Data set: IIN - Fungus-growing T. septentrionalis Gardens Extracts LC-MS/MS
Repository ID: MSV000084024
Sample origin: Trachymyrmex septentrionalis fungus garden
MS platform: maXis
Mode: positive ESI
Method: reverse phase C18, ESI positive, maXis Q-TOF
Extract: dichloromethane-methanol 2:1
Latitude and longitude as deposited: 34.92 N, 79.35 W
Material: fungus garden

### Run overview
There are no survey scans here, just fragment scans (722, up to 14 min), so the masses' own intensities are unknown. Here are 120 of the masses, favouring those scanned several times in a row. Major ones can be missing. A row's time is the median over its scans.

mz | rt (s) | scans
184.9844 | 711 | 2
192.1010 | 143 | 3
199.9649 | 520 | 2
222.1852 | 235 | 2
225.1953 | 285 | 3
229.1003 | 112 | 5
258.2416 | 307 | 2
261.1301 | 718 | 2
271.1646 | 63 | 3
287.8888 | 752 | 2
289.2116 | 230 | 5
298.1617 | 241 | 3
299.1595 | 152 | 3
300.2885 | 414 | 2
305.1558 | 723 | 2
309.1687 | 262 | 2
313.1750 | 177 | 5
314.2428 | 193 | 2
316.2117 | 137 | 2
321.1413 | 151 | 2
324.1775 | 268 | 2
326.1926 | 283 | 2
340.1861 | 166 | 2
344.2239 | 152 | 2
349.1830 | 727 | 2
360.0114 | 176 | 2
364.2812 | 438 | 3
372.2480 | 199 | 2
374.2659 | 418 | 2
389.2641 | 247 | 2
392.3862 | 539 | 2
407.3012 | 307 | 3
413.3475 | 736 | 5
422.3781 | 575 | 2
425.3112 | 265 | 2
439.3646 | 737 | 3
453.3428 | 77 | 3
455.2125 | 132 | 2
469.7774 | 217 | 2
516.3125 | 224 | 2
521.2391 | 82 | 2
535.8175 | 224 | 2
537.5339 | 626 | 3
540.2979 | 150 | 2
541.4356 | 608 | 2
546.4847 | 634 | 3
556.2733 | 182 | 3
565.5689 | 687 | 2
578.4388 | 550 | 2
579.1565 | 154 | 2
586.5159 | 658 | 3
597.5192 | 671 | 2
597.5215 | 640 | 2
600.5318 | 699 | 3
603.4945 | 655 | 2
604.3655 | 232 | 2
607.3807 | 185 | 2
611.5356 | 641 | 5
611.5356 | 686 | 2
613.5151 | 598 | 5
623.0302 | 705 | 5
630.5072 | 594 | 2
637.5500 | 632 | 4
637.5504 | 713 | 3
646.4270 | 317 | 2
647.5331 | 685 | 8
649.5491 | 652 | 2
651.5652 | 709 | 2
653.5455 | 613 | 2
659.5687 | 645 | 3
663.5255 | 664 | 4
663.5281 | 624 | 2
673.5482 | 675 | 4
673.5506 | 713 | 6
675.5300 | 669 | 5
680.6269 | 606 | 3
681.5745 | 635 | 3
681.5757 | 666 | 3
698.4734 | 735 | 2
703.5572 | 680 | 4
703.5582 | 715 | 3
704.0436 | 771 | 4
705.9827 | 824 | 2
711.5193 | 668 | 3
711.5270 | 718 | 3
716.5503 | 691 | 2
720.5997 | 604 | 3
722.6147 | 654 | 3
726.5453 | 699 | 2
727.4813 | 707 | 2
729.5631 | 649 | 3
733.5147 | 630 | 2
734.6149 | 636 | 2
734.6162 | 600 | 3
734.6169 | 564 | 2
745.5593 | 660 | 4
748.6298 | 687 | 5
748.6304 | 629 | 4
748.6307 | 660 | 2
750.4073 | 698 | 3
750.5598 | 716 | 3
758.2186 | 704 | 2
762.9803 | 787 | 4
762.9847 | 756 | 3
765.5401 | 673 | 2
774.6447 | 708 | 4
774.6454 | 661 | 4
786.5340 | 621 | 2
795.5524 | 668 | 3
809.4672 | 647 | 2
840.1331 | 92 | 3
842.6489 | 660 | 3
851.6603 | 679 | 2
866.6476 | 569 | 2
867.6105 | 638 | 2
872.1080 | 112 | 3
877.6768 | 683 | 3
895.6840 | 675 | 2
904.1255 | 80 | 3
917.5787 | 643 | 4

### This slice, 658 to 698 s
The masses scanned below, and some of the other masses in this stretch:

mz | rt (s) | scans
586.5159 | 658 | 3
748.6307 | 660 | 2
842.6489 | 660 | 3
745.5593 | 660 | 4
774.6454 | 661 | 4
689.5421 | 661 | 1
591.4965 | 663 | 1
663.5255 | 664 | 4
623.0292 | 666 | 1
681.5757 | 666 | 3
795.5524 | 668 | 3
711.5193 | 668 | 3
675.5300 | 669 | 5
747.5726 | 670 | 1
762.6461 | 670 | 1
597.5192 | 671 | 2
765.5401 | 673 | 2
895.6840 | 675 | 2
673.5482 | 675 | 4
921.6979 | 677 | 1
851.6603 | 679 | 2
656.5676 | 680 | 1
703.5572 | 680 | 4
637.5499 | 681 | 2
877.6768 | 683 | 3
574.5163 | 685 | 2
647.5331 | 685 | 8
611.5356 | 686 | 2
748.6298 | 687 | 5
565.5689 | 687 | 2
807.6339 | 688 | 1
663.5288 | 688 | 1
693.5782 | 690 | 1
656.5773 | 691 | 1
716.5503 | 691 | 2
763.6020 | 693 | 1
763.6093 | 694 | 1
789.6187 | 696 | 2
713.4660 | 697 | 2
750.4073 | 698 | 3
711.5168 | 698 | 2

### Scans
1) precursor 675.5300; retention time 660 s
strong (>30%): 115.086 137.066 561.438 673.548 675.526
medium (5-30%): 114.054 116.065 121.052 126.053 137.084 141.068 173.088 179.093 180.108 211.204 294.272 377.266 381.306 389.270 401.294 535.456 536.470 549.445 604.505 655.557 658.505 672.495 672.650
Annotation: Mass differences fit NH3 to 658.505. Fragments with one fitting formula: 115.086 C5H11N2O+.

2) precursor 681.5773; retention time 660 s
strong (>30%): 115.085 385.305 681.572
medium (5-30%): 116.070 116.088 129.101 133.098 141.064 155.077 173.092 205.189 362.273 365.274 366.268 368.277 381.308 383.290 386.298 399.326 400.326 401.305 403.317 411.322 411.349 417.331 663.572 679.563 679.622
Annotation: Ion formula probably C40H77N2O6+.

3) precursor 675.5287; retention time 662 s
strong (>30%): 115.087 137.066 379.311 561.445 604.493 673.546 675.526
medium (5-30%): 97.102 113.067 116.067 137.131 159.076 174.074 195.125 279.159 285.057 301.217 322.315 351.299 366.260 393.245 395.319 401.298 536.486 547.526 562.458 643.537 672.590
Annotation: Fragments with one fitting formula: 115.087 C5H11N2O+, 97.102 C7H13+.

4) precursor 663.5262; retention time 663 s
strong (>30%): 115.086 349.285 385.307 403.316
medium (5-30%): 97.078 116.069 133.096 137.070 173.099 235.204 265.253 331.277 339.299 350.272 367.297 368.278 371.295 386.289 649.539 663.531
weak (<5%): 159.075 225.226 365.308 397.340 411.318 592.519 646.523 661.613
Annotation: Fragments with one fitting formula: 116.069 C5H10NO2+, 115.086 C5H11N2O+.

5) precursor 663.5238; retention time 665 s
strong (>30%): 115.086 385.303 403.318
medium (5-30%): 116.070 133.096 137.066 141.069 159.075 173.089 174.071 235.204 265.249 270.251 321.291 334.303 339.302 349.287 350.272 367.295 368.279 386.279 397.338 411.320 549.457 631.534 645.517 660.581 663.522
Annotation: Fragments with one fitting formula: 133.096 C5H13N2O2+, 116.070 C5H10NO2+, 115.086 C5H11N2O+.

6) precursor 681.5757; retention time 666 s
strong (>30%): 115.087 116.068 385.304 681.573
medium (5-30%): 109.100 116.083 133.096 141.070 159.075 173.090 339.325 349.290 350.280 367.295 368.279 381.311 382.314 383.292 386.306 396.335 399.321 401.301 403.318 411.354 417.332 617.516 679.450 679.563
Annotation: Fragments with one fitting formula: 141.070 C11H9+, 115.087 C5H11N2O+.

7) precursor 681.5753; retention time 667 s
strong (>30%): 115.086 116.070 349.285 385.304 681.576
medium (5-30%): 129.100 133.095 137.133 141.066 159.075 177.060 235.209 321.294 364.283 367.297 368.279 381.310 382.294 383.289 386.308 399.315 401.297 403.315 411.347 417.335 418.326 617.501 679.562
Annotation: Ion formula probably C40H77N2O6+.
Peak formulas, by exact mass:
- 115.086 C5H11N2O+
- 116.070 C5H10NO2+
- 137.133 C10H17+
- 141.066 C6H9N2O2+
- 349.285 C21H37N2O2+
- 364.283 C22H38NO3+
- 368.279 C21H38NO4+
- 381.310 C22H41N2O3+
- 382.294 C22H40NO4+
- 383.289 C21H39N2O4+
- 385.304 C21H41N2O4+
- 401.297 C21H41N2O5+
- 403.315 C21H43N2O5+
- 411.347 C25H47O4+
- 417.335 C22H45N2O5+
- 681.576 precursor
Chance of each structure for C40H76N2O6 [M+H]+:
- CCCCCCCCCCCCCC(CC(=O)NC(CCCN)C(=O)O)OC(=O)C(O)CCCCCCCCC1CC1CCCCCC (0.20)
- CCCCCCCCCCCCCC(CC(=O)NC(CCCN)C(=O)O)OC(=O)CC(O)CCCCCCCC1CC1CCCCCC (0.03)
- something else (0.77)

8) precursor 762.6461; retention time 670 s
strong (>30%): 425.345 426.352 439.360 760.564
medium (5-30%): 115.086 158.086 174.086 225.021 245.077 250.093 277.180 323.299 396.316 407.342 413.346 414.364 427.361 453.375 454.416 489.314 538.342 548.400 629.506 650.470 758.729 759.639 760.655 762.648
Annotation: Fragments with one fitting formula: 174.086 C6H12N3O3+, 115.086 C5H11N2O+.

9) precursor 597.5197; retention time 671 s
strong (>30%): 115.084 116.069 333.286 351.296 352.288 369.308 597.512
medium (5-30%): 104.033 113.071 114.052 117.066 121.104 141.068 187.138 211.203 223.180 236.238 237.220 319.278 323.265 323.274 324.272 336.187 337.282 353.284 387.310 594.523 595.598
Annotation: Fragments with one fitting formula: 116.069 C5H10NO2+, 113.071 C5H9N2O+, 104.033 C3H6NO3+.

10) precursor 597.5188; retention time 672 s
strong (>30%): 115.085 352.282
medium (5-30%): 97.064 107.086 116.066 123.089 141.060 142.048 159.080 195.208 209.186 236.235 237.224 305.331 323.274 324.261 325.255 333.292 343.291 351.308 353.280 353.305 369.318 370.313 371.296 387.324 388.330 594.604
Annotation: Ion formula probably C35H69N2O5+.

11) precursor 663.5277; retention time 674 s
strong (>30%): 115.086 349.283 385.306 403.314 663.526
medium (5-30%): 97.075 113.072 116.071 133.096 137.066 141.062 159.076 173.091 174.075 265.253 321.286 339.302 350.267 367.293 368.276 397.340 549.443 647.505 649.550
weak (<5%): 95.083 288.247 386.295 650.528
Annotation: Fragments with one fitting formula: 133.096 C5H13N2O2+, 116.071 C5H10NO2+, 115.086 C5H11N2O+, 113.072 C5H9N2O+.

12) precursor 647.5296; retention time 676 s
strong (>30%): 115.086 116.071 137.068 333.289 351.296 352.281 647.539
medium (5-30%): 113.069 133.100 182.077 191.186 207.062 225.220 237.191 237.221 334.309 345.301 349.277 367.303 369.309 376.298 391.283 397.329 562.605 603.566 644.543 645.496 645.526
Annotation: Fragments with one fitting formula: 116.071 C5H10NO2+, 115.086 C5H11N2O+.

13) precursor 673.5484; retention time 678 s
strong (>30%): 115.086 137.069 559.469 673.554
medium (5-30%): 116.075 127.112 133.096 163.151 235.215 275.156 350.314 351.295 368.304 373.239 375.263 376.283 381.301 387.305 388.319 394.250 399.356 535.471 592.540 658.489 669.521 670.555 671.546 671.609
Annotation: Fragments with one fitting formula: 133.096 C5H13N2O2+, 127.112 C8H15O+, 115.086 C5H11N2O+.

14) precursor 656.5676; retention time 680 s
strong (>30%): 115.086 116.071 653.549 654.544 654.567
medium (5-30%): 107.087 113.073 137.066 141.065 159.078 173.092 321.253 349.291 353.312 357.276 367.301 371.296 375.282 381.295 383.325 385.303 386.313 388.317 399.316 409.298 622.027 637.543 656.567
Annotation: Fragments with one fitting formula: 116.071 C5H10NO2+, 115.086 C5H11N2O+, 107.087 C8H11+.

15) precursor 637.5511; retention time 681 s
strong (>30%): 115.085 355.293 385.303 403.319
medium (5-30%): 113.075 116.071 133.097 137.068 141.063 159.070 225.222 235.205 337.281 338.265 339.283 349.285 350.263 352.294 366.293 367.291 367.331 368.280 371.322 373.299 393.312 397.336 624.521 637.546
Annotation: Ion formula probably C38H73N2O5+.

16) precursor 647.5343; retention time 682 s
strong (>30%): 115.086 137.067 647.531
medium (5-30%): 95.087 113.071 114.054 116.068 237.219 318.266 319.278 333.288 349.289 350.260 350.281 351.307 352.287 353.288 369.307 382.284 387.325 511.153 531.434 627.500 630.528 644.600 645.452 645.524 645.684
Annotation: Fragments with one fitting formula: 115.086 C5H11N2O+, 113.071 C5H9N2O+.

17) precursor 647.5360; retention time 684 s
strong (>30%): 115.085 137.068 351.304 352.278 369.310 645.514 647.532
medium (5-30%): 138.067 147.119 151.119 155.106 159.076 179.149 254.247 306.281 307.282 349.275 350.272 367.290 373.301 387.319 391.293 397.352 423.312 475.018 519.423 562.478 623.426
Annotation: Fragments with one fitting formula: 115.085 C5H11N2O+. Candidate ion formulas, none certain: C39H71N2O5+ 0.29.

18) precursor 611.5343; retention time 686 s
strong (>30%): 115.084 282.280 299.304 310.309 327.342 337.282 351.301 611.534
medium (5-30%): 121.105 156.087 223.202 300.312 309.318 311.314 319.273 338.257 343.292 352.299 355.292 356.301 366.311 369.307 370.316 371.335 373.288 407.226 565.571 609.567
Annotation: Ion formula probably C36H71N2O5+.
Peak formulas, by exact mass:
- 282.280 C18H36NO+
- 299.304 C18H39N2O+
- 310.309 C20H40NO+
- 319.273 C20H35N2O+
- 337.282 C20H37N2O2+
- 351.301 C21H39N2O2+
- 355.292 C20H39N2O3+
- 611.534 precursor
Chance of each structure for C36H70N2O5 [M+H]+:
- CCCCCCCCCCCCCCCC(=O)OC(CCCCCCC)CCCCCCC(=O)NC(CCCN)C(=O)O (0.15)
- something else (0.85)

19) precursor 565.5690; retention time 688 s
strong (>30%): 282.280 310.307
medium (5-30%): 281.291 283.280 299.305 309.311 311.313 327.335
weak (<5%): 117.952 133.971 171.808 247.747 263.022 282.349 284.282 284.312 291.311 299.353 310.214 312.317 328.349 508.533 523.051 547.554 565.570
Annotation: The ion is C36H73N2O2+. This scan alone may not settle the call.

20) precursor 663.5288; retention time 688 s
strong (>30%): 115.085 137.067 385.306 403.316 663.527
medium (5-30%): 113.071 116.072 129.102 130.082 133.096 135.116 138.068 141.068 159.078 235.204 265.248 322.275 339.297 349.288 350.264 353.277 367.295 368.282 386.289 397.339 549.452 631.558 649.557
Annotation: Fragments with one fitting formula: 133.096 C5H13N2O2+, 115.085 C5H11N2O+, 113.071 C5H9N2O+.

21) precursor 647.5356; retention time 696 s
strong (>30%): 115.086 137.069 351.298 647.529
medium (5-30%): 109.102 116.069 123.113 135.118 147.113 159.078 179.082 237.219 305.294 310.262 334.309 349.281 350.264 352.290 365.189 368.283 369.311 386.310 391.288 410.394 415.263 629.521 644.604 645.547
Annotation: Fragments with one fitting formula: 115.086 C5H11N2O+, 109.102 C8H13+.

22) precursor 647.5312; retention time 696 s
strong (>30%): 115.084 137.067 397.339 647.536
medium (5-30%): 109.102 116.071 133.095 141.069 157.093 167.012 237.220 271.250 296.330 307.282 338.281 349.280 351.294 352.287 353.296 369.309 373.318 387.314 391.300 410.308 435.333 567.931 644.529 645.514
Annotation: C37H72N2NaO5+; most likely C37H72N2O5 as [M+Na]+. No structure assigned. This ion alone may not settle the call.
Peak formulas, by exact mass:
- 109.102 C8H13+
- 116.071 C5H10NO2+
- 137.067 C5H10N2NaO+
- 296.330 C20H42N+
- 349.280 C19H38N2NaO2+
- 353.296 C24H37N2+
- 373.318 C22H42N2NaO+
- 397.339 C21H46N2NaO3+
- 647.536 precursor

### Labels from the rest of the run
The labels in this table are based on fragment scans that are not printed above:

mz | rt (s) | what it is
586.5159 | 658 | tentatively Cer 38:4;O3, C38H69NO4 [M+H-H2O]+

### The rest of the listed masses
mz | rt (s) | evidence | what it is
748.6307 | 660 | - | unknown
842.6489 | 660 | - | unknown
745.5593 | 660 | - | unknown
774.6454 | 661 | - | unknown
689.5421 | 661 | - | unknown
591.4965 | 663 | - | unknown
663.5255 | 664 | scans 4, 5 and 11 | unknown
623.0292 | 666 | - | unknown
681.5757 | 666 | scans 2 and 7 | tentatively C40H77N2O6+
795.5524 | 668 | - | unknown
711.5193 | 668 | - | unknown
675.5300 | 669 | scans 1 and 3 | unknown
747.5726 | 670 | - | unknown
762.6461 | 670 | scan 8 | unknown
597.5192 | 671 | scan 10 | tentatively C35H69N2O5+
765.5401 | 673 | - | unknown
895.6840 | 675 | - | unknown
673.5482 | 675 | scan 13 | unknown
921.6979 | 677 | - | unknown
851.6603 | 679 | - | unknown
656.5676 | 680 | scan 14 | unknown
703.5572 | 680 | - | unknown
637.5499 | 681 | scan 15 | tentatively C38H73N2O5+
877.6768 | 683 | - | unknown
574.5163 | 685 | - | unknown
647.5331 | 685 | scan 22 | probably C37H72N2O5 [M+Na]+
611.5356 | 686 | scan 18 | tentatively C36H71N2O5+
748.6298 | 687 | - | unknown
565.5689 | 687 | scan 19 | probably C36H73N2O2+
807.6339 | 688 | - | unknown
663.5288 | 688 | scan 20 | unknown
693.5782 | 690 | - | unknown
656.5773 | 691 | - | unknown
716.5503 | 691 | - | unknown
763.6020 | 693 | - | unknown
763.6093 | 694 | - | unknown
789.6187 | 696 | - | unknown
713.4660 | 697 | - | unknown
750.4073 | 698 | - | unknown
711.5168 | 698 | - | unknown